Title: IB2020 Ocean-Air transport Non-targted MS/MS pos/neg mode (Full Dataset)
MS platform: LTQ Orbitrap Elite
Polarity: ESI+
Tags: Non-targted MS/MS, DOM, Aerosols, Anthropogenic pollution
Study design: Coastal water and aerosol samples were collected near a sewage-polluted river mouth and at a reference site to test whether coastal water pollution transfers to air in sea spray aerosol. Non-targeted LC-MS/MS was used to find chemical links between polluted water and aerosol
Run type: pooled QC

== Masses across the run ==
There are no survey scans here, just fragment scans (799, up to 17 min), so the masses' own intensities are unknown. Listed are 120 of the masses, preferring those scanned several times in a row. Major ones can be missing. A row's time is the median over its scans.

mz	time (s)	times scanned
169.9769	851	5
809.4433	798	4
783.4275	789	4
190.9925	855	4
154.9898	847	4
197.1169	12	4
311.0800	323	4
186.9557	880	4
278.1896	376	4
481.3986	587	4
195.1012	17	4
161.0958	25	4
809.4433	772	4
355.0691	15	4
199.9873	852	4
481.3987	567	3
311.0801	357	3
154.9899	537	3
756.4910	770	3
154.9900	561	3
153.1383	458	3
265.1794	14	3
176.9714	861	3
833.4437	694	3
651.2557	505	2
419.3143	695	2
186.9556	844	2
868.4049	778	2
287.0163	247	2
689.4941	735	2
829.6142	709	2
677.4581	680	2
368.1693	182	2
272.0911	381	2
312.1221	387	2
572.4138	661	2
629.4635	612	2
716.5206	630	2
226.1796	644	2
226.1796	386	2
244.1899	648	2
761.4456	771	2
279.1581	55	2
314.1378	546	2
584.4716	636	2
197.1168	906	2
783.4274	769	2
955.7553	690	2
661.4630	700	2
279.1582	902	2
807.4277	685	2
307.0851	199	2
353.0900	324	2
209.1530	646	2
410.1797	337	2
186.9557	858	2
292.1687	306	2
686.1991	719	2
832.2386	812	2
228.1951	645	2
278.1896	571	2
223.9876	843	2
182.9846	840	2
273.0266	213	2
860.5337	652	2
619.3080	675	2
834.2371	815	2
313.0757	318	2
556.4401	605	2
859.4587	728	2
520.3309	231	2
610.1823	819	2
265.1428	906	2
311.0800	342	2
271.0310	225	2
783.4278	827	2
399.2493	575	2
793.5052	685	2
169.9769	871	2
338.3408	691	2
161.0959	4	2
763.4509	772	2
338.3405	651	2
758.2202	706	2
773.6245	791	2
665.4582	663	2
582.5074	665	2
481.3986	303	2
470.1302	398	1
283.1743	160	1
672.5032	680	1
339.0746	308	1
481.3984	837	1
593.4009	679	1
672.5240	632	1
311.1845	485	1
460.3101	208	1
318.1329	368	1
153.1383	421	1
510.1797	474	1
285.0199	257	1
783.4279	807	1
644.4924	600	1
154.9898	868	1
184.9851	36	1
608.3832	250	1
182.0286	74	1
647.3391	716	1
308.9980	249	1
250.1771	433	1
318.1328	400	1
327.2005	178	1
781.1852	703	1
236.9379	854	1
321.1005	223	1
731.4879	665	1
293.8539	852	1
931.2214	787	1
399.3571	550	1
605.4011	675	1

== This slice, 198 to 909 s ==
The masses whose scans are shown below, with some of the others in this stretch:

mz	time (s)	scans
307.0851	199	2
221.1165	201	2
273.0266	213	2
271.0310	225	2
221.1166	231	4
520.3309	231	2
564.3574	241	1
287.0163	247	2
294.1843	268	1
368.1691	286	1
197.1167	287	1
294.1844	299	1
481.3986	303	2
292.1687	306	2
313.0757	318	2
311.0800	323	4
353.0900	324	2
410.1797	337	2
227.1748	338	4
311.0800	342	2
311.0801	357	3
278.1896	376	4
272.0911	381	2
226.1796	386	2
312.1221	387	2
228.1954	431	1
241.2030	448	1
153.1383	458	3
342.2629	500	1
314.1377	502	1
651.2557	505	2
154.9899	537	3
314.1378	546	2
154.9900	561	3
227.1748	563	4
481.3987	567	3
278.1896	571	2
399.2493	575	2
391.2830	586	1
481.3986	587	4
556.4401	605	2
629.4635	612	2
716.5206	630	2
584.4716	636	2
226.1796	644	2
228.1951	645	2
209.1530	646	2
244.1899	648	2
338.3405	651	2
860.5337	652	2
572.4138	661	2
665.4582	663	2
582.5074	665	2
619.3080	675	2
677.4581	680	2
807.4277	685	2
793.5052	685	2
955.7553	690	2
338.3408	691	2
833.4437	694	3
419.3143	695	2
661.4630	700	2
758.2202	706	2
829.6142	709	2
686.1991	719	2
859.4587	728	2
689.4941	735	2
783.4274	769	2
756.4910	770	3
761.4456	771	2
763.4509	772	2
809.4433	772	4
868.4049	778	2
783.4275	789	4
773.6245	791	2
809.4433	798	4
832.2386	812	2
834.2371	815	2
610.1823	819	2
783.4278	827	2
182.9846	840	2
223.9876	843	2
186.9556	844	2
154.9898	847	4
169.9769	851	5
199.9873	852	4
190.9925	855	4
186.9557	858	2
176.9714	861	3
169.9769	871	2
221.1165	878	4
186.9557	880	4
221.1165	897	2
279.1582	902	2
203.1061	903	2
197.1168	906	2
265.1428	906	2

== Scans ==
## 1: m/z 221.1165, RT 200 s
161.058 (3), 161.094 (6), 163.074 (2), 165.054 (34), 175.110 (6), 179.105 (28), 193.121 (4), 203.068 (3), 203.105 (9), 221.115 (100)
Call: Ion formula C13H17O3+; adduct and structure open.
Fragment ions: m/z 161.058 C10H9O2+ | m/z 161.094 C11H13O+ | m/z 163.074 C10H11O2+ | m/z 165.054 C9H9O3+ | m/z 175.110 C12H15O+ | m/z 179.105 C11H15O2+ | m/z 193.121 C12H17O2+ | m/z 203.105 C13H15O2+ | m/z 221.115 C13H17O3+ (precursor)

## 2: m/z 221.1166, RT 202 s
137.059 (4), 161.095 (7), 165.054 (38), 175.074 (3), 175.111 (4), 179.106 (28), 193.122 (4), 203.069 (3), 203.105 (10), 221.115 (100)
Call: Ion formula C13H17O3+; adduct and structure open.
Fragment ions: m/z 137.059 C8H9O2+ | m/z 161.095 C11H13O+ | m/z 165.054 C9H9O3+ | m/z 175.074 C11H11O2+ | m/z 175.111 C12H15O+ | m/z 179.106 C11H15O2+ | m/z 193.122 C12H17O2+ | m/z 203.105 C13H15O2+ | m/z 221.115 C13H17O3+ (precursor)

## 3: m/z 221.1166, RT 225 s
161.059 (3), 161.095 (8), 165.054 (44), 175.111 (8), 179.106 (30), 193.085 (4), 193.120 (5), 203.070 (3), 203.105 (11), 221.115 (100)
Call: Ion formula C13H17O3+; adduct and structure open.
Fragment ions: m/z 161.059 C10H9O2+ | m/z 161.095 C11H13O+ | m/z 165.054 C9H9O3+ | m/z 175.111 C12H15O+ | m/z 179.106 C11H15O2+ | m/z 193.085 C11H13O3+ | m/z 193.120 C12H17O2+ | m/z 203.105 C13H15O2+ | m/z 221.115 C13H17O3+ (precursor)

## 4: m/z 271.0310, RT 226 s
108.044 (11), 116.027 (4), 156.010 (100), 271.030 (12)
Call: C9H10N4O2S2, seen as [M+H]+; assigned to sulfamethizole, Cc1nnc(NS(=O)(=O)c2ccc(N)cc2)s1.
Possible structures for C9H10N4O2S2 [M+H]+ (probability): sulfamethizole, Cc1nnc(NS(=O)(=O)c2ccc(N)cc2)s1, p=93% | other, p=7%
Fragment ions: m/z 108.044 C6H6NO+ | m/z 156.010 C6H6NO2S+ from *S(=O)(=O)c1ccc(N)cc1 | m/z 271.030 C9H11N4O2S2+ (precursor)

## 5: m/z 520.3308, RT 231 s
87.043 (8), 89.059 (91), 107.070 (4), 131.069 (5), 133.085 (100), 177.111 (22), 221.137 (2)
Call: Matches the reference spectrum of undecaethylene glycol. Formula C22H46O12, ion [M+NH4]+, structure OCCOCCOCCOCCOCCOCCOCCOCCOCCOCCOCCO.
Fragment ions: m/z 87.043 C4H7O2+ | m/z 89.059 C4H9O2+ from *CCOCCO | m/z 131.069 C6H11O3+ | m/z 133.085 C6H13O3+ from *CCOCCOCCO | m/z 177.111 C8H17O4+ from *CCOCCOCCOCCO | m/z 221.137 C10H21O5+ from *CCOCCOCCOCCOCCO

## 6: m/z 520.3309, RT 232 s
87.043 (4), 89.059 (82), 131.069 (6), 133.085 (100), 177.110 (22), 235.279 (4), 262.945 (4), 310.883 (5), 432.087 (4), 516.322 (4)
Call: Tentative: undecaethylene glycol (C22H46O12, [M+NH4]+), OCCOCCOCCOCCOCCOCCOCCOCCOCCOCCOCCO, or a close isomer.
Fragment ions: m/z 87.043 C4H7O2+ | m/z 89.059 C4H9O2+ | m/z 131.069 C6H11O3+ | m/z 133.085 C6H13O3+ | m/z 177.110 C8H17O4+

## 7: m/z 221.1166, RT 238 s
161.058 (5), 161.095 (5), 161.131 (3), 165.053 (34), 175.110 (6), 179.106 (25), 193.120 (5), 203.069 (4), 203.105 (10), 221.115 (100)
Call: Ion formula C13H17O3+; adduct and structure open.
Fragment ions: m/z 161.058 C10H9O2+ | m/z 161.095 C11H13O+ | m/z 165.053 C9H9O3+ | m/z 175.110 C12H15O+ | m/z 179.106 C11H15O2+ | m/z 193.120 C12H17O2+ | m/z 203.105 C13H15O2+ | m/z 221.115 C13H17O3+ (precursor)

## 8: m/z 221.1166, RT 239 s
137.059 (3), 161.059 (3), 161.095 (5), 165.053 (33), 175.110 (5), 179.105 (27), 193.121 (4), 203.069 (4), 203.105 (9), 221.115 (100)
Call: Ion formula C13H17O3+; adduct and structure open.
Fragment ions: m/z 137.059 C8H9O2+ | m/z 161.059 C10H9O2+ | m/z 161.095 C11H13O+ | m/z 165.053 C9H9O3+ | m/z 175.110 C12H15O+ | m/z 179.105 C11H15O2+ | m/z 193.121 C12H17O2+ | m/z 203.105 C13H15O2+ | m/z 221.115 C13H17O3+ (precursor)

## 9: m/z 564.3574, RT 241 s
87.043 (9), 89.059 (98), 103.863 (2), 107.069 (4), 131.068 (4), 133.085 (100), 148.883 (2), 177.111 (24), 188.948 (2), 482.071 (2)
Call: C24H50O13, seen as [M+NH4]+; assigned to dodecaethylene glycol, OCCOCCOCCOCCOCCOCCOCCOCCOCCOCCOCCOCCO.
Possible structures for C24H50O13 [M+NH4]+ (probability): dodecaethylene glycol, OCCOCCOCCOCCOCCOCCOCCOCCOCCOCCOCCOCCO, p=96% | other, p=4%
Fragment ions: m/z 87.043 C4H7O2+ | m/z 89.059 C4H9O2+ from *CCOCCO | m/z 133.085 C6H13O3+ from *CCOCCOCCO | m/z 177.111 C8H17O4+ from *CCOCCOCCOCCO

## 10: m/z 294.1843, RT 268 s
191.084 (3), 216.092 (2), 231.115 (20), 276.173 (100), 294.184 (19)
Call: Ion C20H24NO+, likely [M+H]+ of C20H23NO; structure open.
Possible structures for C20H23NO [M+H]+ (probability): E-10-Hydroxyamitriptyline, CN(C)CCC=C1c2ccccc2CC(O)c2ccccc21, p=49% | CN(C)CCCC1(O)c2ccccc2C=Cc2ccccc21, p=15% | CN(C)CCCC1(O)C=c2ccccc2=Cc2ccccc21, p=10% | other, p=26%
Fragment ions: m/z 231.115 C18H15+ | m/z 276.173 C20H22N+ | m/z 294.184 C20H24NO+ (precursor)

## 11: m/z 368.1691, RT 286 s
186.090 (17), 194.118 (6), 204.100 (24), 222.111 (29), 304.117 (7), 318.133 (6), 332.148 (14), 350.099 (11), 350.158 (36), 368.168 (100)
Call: Ion C18H26NO7+, likely [M+H]+ of C18H25NO7; structure open.
Fragment ions: m/z 186.090 C12H12NO+ | m/z 204.100 C12H14NO2+ | m/z 222.111 C12H16NO3+ | m/z 332.148 C18H22NO5+ | m/z 350.158 C18H24NO6+ | m/z 368.168 C18H26NO7+ (precursor)

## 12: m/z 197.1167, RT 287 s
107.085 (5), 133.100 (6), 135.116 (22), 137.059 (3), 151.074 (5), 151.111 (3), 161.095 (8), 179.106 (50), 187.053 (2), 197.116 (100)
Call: Formula C11H16O3, ion [M+H]+. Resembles Loliolide (CC1(C)CC(O)CC2(C)OC(=O)C=C12) but not peak for peak; possibly an isomer.
Fragment ions: m/z 107.085 C8H11+ | m/z 133.100 C10H13+ | m/z 135.116 C10H15+ | m/z 137.059 C8H9O2+ | m/z 151.074 C9H11O2+ | m/z 151.111 C10H15O+ | m/z 161.095 C11H13O+ | m/z 179.106 C11H15O2+ | m/z 197.116 C11H17O3+ (precursor)

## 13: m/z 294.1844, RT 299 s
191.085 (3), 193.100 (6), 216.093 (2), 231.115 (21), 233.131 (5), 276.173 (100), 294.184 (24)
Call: Ion C20H24NO+, likely [M+H]+ of C20H23NO; structure open.
Possible structures for C20H23NO [M+H]+ (probability): E-10-Hydroxyamitriptyline, CN(C)CCC=C1c2ccccc2CC(O)c2ccccc21, p=49% | CN(C)CCCC1(O)c2ccccc2C=Cc2ccccc21, p=15% | CN(C)CCCC1(O)C=c2ccccc2=Cc2ccccc21, p=10% | other, p=26%
Fragment ions: m/z 193.100 C15H13+ | m/z 231.115 C18H15+ | m/z 233.131 C18H17+ | m/z 276.173 C20H22N+ | m/z 294.184 C20H24NO+ (precursor)

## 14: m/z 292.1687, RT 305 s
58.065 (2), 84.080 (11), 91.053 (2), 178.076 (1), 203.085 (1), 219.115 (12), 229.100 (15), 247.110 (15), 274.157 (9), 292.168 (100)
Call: Ion C20H22NO+, likely [M+H]+ of C20H21NO; structure open. Likely class: Dibenzocycloheptenes.
Possible structures for C20H21NO [M+H]+ (probability): CN(C)CCC=C1c2ccccc2C2OC2c2ccccc21, p=24% | CN(C)CCC=C1c2ccccc2CC(=O)c2ccccc21 (in silico), p=14% | other, p=62%
Fragment ions: m/z 58.065 C3H8N+ | m/z 84.080 C5H10N+ | m/z 91.053 C7H7+ | m/z 203.085 C16H11+ | m/z 219.115 C17H15+ | m/z 229.100 C18H13+ | m/z 247.110 C18H15O+ | m/z 274.157 C20H20N+ | m/z 292.168 C20H22NO+ (precursor)

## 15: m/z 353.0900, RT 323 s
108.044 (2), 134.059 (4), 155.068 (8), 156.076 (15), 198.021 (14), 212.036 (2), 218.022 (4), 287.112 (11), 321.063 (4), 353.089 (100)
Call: [M+H]+, C14H16N4O5S, COc1cc(OC)nc(NS(=O)(=O)c2ccc(NC(C)=O)cc2)n1, N4-Acetylsulfadimethoxine [level 2].
Fragment ions: m/z 108.044 C6H6NO+ | m/z 134.059 C8H8NO+ from *c1ccc(NC(C)=O)cc1 | m/z 155.068 C6H9N3O2+• | m/z 156.076 C6H10N3O2+ from *Nc1nc(OC)cc(OC)n1 | m/z 198.021 C8H8NO3S+ from *S(=O)(=O)c1ccc(NC(C)=O)cc1 | m/z 212.036 C9H10NO3S+ | m/z 218.022 C6H8N3O4S+ from *S(=O)(=O)Nc1nc(OC)cc(OC)n1 | m/z 287.112 C14H15N4O3+ | m/z 321.063 C13H13N4O4S+ | m/z 353.089 C14H17N4O5S+ (precursor)

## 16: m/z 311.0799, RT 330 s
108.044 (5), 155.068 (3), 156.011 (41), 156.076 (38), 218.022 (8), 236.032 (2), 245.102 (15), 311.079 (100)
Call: Putatively Sulfadimethoxine (C12H14N4O4S, [M+H]+): n1c(NS(=O)(=O)c2ccc(N)cc2)cc(OC)nc1OC.
Fragment ions: m/z 108.044 C6H6NO+ | m/z 156.011 C6H6NO2S+ from *S(=O)(=O)c1ccc(N)cc1 | m/z 156.076 C6H10N3O2+ from *Nc1cc(OC)nc(OC)n1 | m/z 218.022 C6H8N3O4S+ from *S(=O)(=O)Nc1cc(OC)nc(OC)n1 | m/z 245.102 C12H13N4O2+ | m/z 311.079 C12H15N4O4S+ (precursor)

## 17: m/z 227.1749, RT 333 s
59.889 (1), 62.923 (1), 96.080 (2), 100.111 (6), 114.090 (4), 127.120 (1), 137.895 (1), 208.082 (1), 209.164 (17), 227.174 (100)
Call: Ion C12H23N2O2+, likely [M+H]+ of C12H22N2O2; structure open.
Possible structures for C12H22N2O2 [M+H]+ (probability): 1,8-diazacyclotetradeca-7,14-diene-7,14-diol, OC1=NCCCCCC(O)=NCCCCC1, p=24% | 1,8-diazacyclotetradecane-2,7-dione, O=C1CCCCC(=O)NCCCCCCN1, p=11% | 6-(3,4,5,6-tetrahydro-2H-azepin-7-ylamino)hexanoic acid, O=C(O)CCCCCNC1=NCCCCC1, p=6% | other, p=59%
Fragment ions: m/z 96.080 C6H10N+ | m/z 100.111 C6H14N+ | m/z 114.090 C6H12NO+ | m/z 209.164 C12H21N2O+ | m/z 227.174 C12H23N2O2+ (precursor)

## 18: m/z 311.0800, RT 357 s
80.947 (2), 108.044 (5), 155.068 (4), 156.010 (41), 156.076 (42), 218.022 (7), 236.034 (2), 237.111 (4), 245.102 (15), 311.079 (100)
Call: [M+H]+, C12H14N4O4S, COc1cc(NS(=O)(=O)c2ccc(N)cc2)nc(OC)n1, Sulfadimethoxine [level 2].
Fragment ions: m/z 108.044 C6H6NO+ | m/z 156.010 C6H6NO2S+ from *S(=O)(=O)c1ccc(N)cc1 | m/z 156.076 C6H10N3O2+ from *Nc1cc(OC)nc(OC)n1 | m/z 218.022 C6H8N3O4S+ from *S(=O)(=O)Nc1cc(OC)nc(OC)n1 | m/z 245.102 C12H13N4O2+ | m/z 311.079 C12H15N4O4S+ (precursor)

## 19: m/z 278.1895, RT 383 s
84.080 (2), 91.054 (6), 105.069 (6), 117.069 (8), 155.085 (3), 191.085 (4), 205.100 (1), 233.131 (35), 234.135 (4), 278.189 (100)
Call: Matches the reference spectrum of Amitriptyline. Formula C20H23N, ion [M+H]+, structure CN(C)CCC=C1c2ccccc2CCc2ccccc21.
Fragment ions: m/z 84.080 C5H10N+ | m/z 91.054 C7H7+ benzyl/tropylium | m/z 105.069 C8H9+ | m/z 117.069 C9H9+ | m/z 155.085 C12H11+ | m/z 191.085 C15H11+ | m/z 205.100 C16H13+ from *C=C1c2ccccc2CCc2ccccc21 | m/z 233.131 C18H17+ | m/z 278.189 C20H24N+ (precursor)

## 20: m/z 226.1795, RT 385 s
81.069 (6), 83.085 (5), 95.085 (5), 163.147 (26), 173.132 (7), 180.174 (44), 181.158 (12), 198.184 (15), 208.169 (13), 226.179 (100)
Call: Ion formula C13H24NO2+; adduct and structure open.
Fragment ions: m/z 81.069 C6H9+ | m/z 83.085 C6H11+ | m/z 95.085 C7H11+ | m/z 163.147 C12H19+ | m/z 173.132 C13H17+ | m/z 180.174 C12H22N+ | m/z 181.158 C12H21O+ | m/z 198.184 C12H24NO+ | m/z 208.169 C13H22NO+ | m/z 226.179 C13H24NO2+ (precursor)

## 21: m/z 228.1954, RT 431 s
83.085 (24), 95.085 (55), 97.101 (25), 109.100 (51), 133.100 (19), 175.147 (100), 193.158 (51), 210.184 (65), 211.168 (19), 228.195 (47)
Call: Ion formula C13H26NO2+; adduct and structure open.
Fragment ions: m/z 83.085 C6H11+ | m/z 95.085 C7H11+ | m/z 97.101 C7H13+ | m/z 109.100 C8H13+ | m/z 133.100 C10H13+ | m/z 175.147 C13H19+ | m/z 193.158 C13H21O+ | m/z 210.184 C13H24NO+ | m/z 211.168 C13H23O2+ | m/z 228.195 C13H26NO2+ (precursor)

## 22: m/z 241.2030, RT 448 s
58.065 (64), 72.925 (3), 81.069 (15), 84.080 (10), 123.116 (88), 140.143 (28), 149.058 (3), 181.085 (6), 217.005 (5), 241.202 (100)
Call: Small ions: 140.143 C9H18N+, 84.080 C5H10N+, 58.065 C3H8N+. No confident formula. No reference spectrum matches.

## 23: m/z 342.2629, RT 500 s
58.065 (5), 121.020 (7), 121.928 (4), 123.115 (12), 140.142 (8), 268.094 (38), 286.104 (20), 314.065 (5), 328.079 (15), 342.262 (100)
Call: Tentative composition C19H36NO4+. May be an in-source fragment.

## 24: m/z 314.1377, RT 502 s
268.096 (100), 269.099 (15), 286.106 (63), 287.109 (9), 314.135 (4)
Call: C18H19NO4, seen as [M+H]+; assigned to Coumarin 314, CCOC(=O)c1cc2cc3c4c(c2oc1=O)CCCN4CCC3.
Possible structures for C18H19NO4 [M+H]+ (probability): Coumarin 314, CCOC(=O)c1cc2cc3c4c(c2oc1=O)CCCN4CCC3, p=94% | other, p=6%
Fragment ions: m/z 268.096 C16H14NO3+ | m/z 286.106 C16H16NO4+ | m/z 314.135 C18H20NO4+ (precursor)

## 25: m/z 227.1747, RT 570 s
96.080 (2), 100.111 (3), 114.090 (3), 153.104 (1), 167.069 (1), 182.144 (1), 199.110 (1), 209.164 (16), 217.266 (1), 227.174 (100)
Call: Ion formula C12H23N2O2+; adduct and structure open.
Fragment ions: m/z 96.080 C6H10N+ | m/z 100.111 C6H14N+ | m/z 114.090 C6H12NO+ | m/z 209.164 C12H21N2O+ | m/z 227.174 C12H23N2O2+ (precursor)

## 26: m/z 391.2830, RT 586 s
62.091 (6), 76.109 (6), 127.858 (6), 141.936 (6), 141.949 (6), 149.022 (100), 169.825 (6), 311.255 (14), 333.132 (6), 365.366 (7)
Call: Ion C24H39O4+, likely [M+H]+ of C24H38O4; structure open.
Possible structures for C24H38O4 [M+H]+ (probability): Diisooctyl phthalate, CC(C)CCCCCOC(=O)c1ccccc1C(=O)OCCCCCC(C)C, p=5% | Dioctyl Phthalate, CCCCCCCCOC(=O)c1ccccc1C(=O)OCCCCCCCC, p=5% | other, p=90%
Fragment ions: m/z 149.022 C8H5O3+

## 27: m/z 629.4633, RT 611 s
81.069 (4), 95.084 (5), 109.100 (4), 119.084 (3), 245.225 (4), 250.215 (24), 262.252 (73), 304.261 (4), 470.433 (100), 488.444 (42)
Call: Ion C34H66N2O6P+, likely [M+H]+ of C34H65N2O6P; structure open. Likely class: Organic phosphoric acids and derivatives.
Fragment ions: m/z 95.084 C7H11+ | m/z 109.100 C8H13+ | m/z 250.215 C16H28NO+ | m/z 262.252 C18H32N+ | m/z 304.261 C20H34NO+ | m/z 470.433 C32H56NO+ | m/z 488.444 C32H58NO2+

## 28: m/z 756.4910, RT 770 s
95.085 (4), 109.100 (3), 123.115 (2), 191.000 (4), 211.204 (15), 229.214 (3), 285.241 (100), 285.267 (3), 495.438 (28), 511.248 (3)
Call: sulfoquinovosyldiacylglycerol; SQDG 14:0_14:0; C37H70O12S; [M+NH4]+. Branching and the place of the chain on the backbone are not determined.
Fragment ions: m/z 211.204 C14H27O+ | m/z 285.241 C17H33O3+ | m/z 495.438 C31H59O4+

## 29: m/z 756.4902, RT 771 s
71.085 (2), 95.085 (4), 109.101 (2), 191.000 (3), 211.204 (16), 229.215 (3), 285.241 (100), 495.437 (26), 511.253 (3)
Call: The fragments point to sulfoquinovosyldiacylglycerol: SQDG 14:0_14:0, C37H70O12S, [M+NH4]+.
Fragment ions: m/z 211.204 C14H27O+ | m/z 285.241 C17H33O3+ | m/z 495.437 C31H59O4+

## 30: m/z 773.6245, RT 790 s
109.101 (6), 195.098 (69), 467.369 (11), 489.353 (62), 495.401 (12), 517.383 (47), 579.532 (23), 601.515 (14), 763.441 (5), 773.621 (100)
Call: Ion C46H86NaO7+, likely [M+Na]+ of C46H86O7; structure open.
Fragment ions: m/z 109.101 C8H13+ | m/z 195.098 C9H16NaO3+ | m/z 467.369 C26H52NaO5+ | m/z 489.353 C28H50NaO5+ | m/z 495.401 C30H55O5+ | m/z 517.383 C30H54NaO5+ | m/z 579.532 C37H71O4+ | m/z 773.621 C46H86NaO7+ (precursor)

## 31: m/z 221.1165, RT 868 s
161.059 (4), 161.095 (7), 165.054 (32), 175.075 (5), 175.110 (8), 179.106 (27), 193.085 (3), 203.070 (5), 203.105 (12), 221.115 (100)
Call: Ion formula C13H17O3+; adduct and structure open.
Fragment ions: m/z 161.059 C10H9O2+ | m/z 161.095 C11H13O+ | m/z 165.054 C9H9O3+ | m/z 175.075 C11H11O2+ | m/z 175.110 C12H15O+ | m/z 179.106 C11H15O2+ | m/z 193.085 C11H13O3+ | m/z 203.105 C13H15O2+ | m/z 221.115 C13H17O3+ (precursor)

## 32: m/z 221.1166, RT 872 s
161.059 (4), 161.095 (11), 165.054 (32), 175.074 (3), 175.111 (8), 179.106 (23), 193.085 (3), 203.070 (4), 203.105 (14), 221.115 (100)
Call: Ion formula C13H17O3+; adduct and structure open.
Fragment ions: m/z 161.059 C10H9O2+ | m/z 161.095 C11H13O+ | m/z 165.054 C9H9O3+ | m/z 175.074 C11H11O2+ | m/z 175.111 C12H15O+ | m/z 179.106 C11H15O2+ | m/z 193.085 C11H13O3+ | m/z 203.105 C13H15O2+ | m/z 221.115 C13H17O3+ (precursor)

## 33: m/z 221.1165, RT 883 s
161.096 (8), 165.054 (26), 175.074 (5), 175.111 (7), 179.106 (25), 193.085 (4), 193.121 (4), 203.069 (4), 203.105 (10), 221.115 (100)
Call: Ion formula C13H17O3+; adduct and structure open.
Fragment ions: m/z 161.096 C11H13O+ | m/z 165.054 C9H9O3+ | m/z 175.074 C11H11O2+ | m/z 175.111 C12H15O+ | m/z 179.106 C11H15O2+ | m/z 193.085 C11H13O3+ | m/z 193.121 C12H17O2+ | m/z 203.105 C13H15O2+ | m/z 221.115 C13H17O3+ (precursor)

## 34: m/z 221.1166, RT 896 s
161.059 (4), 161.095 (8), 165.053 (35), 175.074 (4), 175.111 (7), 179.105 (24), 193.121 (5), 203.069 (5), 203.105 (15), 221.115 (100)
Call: Ion formula C13H17O3+; adduct and structure open.
Fragment ions: m/z 161.059 C10H9O2+ | m/z 161.095 C11H13O+ | m/z 165.053 C9H9O3+ | m/z 175.074 C11H11O2+ | m/z 175.111 C12H15O+ | m/z 179.105 C11H15O2+ | m/z 193.121 C12H17O2+ | m/z 203.105 C13H15O2+ | m/z 221.115 C13H17O3+ (precursor)

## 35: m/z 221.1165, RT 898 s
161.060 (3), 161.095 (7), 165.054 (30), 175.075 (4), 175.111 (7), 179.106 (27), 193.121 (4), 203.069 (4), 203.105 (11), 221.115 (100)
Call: Ion formula C13H17O3+; adduct and structure open.
Fragment ions: m/z 161.095 C11H13O+ | m/z 165.054 C9H9O3+ | m/z 175.075 C11H11O2+ | m/z 175.111 C12H15O+ | m/z 179.106 C11H15O2+ | m/z 193.121 C12H17O2+ | m/z 203.105 C13H15O2+ | m/z 221.115 C13H17O3+ (precursor)

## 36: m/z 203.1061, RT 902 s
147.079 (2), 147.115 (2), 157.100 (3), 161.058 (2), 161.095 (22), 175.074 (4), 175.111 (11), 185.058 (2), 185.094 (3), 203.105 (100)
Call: Ion formula C13H15O2+; adduct and structure open.
Fragment ions: m/z 147.079 C10H11O+ | m/z 147.115 C11H15+ | m/z 157.100 C12H13+ | m/z 161.058 C10H9O2+ | m/z 161.095 C11H13O+ | m/z 175.074 C11H11O2+ | m/z 175.111 C12H15O+ | m/z 185.094 C13H13O+ | m/z 203.105 C13H15O2+ (precursor)

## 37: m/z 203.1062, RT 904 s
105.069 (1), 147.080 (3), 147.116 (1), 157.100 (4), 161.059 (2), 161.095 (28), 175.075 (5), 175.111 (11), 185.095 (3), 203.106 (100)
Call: Ion formula C13H15O2+; adduct and structure open.
Fragment ions: m/z 147.080 C10H11O+ | m/z 147.116 C11H15+ | m/z 157.100 C12H13+ | m/z 161.059 C10H9O2+ | m/z 161.095 C11H13O+ | m/z 175.075 C11H11O2+ | m/z 175.111 C12H15O+ | m/z 185.095 C13H13O+ | m/z 203.106 C13H15O2+ (precursor)

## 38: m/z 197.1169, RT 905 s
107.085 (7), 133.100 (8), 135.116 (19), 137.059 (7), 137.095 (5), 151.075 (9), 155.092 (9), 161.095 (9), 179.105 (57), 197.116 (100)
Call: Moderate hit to Loliolide, CC1(C)CC(O)CC2(C)OC(=O)C=C12; C11H16O3 as [M+H]+. The formula is firmer than the structure.
Fragment ions: m/z 107.085 C8H11+ | m/z 133.100 C10H13+ | m/z 135.116 C10H15+ | m/z 137.059 C8H9O2+ | m/z 137.095 C9H13O+ | m/z 151.075 C9H11O2+ | m/z 161.095 C11H13O+ | m/z 179.105 C11H15O2+ | m/z 197.116 C11H17O3+ (precursor)

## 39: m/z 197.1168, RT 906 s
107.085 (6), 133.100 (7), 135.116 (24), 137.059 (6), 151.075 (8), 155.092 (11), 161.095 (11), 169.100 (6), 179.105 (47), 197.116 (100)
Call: Tentative: Loliolide (C11H16O3, [M+H]+), CC1(C)CC(O)CC2(C)OC(=O)C=C12, or a close isomer.
Fragment ions: m/z 107.085 C8H11+ | m/z 133.100 C10H13+ | m/z 135.116 C10H15+ | m/z 137.059 C8H9O2+ | m/z 151.075 C9H11O2+ | m/z 161.095 C11H13O+ | m/z 179.105 C11H15O2+ | m/z 197.116 C11H17O3+ (precursor)

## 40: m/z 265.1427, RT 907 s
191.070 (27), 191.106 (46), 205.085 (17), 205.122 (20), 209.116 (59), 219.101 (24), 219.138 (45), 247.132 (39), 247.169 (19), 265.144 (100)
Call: Ion formula C15H21O4+; adduct and structure open.
Fragment ions: m/z 191.070 C11H11O3+ | m/z 191.106 C12H15O2+ | m/z 205.085 C12H13O3+ | m/z 205.122 C13H17O2+ | m/z 209.116 C12H17O3+ | m/z 219.101 C13H15O3+ | m/z 219.138 C14H19O2+ | m/z 247.132 C15H19O3+ | m/z 265.144 C15H21O4+ (precursor)

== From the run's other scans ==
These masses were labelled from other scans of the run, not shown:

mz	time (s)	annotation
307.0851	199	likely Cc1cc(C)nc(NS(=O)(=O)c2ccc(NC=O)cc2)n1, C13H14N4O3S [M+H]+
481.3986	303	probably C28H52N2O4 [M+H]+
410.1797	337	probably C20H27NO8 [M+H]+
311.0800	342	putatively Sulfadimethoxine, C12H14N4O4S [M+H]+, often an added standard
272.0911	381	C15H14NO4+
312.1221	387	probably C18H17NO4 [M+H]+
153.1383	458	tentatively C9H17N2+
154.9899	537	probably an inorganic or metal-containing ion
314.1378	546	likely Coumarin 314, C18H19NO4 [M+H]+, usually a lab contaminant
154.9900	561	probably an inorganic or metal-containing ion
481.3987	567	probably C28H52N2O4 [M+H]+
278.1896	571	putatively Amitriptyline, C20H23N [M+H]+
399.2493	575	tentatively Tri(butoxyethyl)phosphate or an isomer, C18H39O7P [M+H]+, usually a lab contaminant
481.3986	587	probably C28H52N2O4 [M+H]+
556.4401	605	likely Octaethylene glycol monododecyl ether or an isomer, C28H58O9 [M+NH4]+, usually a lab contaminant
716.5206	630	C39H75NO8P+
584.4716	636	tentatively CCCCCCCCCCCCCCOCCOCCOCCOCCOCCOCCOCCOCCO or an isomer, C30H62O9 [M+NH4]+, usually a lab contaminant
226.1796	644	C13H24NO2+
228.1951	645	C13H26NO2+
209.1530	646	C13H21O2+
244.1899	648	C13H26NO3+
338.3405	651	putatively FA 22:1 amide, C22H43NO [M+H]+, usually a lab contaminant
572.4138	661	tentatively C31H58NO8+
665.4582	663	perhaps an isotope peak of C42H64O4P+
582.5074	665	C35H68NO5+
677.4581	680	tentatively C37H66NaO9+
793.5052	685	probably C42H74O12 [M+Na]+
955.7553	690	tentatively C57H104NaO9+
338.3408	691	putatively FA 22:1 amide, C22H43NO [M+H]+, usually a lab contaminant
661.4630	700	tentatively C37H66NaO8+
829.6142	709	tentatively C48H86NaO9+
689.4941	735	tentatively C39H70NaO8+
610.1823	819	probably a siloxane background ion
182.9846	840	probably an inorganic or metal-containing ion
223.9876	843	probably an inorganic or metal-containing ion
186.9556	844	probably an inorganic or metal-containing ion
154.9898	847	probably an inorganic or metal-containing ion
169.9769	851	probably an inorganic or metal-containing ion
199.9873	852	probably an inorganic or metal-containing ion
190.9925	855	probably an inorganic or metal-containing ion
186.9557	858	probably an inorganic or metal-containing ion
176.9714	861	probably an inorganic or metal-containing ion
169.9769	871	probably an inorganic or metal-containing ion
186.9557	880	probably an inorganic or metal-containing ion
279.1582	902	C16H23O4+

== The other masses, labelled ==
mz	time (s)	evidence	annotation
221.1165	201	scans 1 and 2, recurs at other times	C13H17O3+ (perhaps background, or a peak's tail)
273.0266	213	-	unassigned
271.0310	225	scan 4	sulfamethizole, C9H10N4O2S2 [M+H]+, often an added standard
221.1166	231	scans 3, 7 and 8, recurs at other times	C13H17O3+ (perhaps background, or a peak's tail)
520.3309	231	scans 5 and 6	putatively undecaethylene glycol, C22H46O12 [M+NH4]+, usually a lab contaminant
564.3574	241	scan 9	dodecaethylene glycol, C24H50O13 [M+NH4]+, usually a lab contaminant
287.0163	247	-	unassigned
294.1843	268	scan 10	probably C20H23NO [M+H]+
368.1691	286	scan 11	probably C18H25NO7 [M+H]+
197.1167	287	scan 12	tentatively Loliolide or an isomer, C11H16O3 [M+H]+
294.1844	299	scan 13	probably C20H23NO [M+H]+
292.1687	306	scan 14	probably C20H21NO [M+H]+
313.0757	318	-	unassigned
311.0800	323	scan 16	putatively Sulfadimethoxine, C12H14N4O4S [M+H]+, often an added standard
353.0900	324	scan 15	putatively N4-Acetylsulfadimethoxine, C14H16N4O5S [M+H]+
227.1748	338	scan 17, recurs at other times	probably C12H22N2O2 [M+H]+ (perhaps background, or a peak's tail)
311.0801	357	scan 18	putatively Sulfadimethoxine, C12H14N4O4S [M+H]+, often an added standard
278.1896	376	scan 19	putatively Amitriptyline, C20H23N [M+H]+
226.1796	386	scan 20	C13H24NO2+
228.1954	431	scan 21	C13H26NO2+
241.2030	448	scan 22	unassigned
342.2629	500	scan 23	tentatively C19H36NO4+
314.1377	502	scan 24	Coumarin 314, C18H19NO4 [M+H]+, usually a lab contaminant
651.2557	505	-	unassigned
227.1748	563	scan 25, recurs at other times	C12H23N2O2+ (perhaps background, or a peak's tail)
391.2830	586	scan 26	probably C24H38O4 [M+H]+
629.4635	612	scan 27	probably C34H65N2O6P [M+H]+
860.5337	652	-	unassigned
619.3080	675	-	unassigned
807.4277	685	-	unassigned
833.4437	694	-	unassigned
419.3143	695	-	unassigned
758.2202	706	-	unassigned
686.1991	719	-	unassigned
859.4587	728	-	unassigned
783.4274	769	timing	probably [M+2Na-H]+ of the molecule that gives 756.4910 (SQDG 14:0_14:0)
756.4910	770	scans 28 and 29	SQDG 14:0_14:0, C37H70O12S [M+NH4]+
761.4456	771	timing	probably [M+Na]+ of the molecule that gives 756.4910 (SQDG 14:0_14:0)
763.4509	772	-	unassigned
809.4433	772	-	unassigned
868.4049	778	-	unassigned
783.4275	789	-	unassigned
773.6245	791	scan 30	probably C46H86O7 [M+Na]+
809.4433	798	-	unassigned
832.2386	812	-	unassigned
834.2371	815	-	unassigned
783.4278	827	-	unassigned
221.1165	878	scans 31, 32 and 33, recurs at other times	C13H17O3+ (perhaps background, or a peak's tail)
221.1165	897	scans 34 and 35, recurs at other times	C13H17O3+ (perhaps background, or a peak's tail)
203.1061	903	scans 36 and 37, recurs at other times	C13H15O2+ (perhaps background, or a peak's tail)
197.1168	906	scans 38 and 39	tentatively Loliolide or an isomer, C11H16O3 [M+H]+
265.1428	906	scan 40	C15H21O4+

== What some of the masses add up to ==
- At 770 s, 3 masses probably come from one molecule, SQDG 14:0_14:0 (C37H70O12S): 756.4910 [M+NH4]+, 761.4456 [M+Na]+ and 783.4274 [M+2Na-H]+.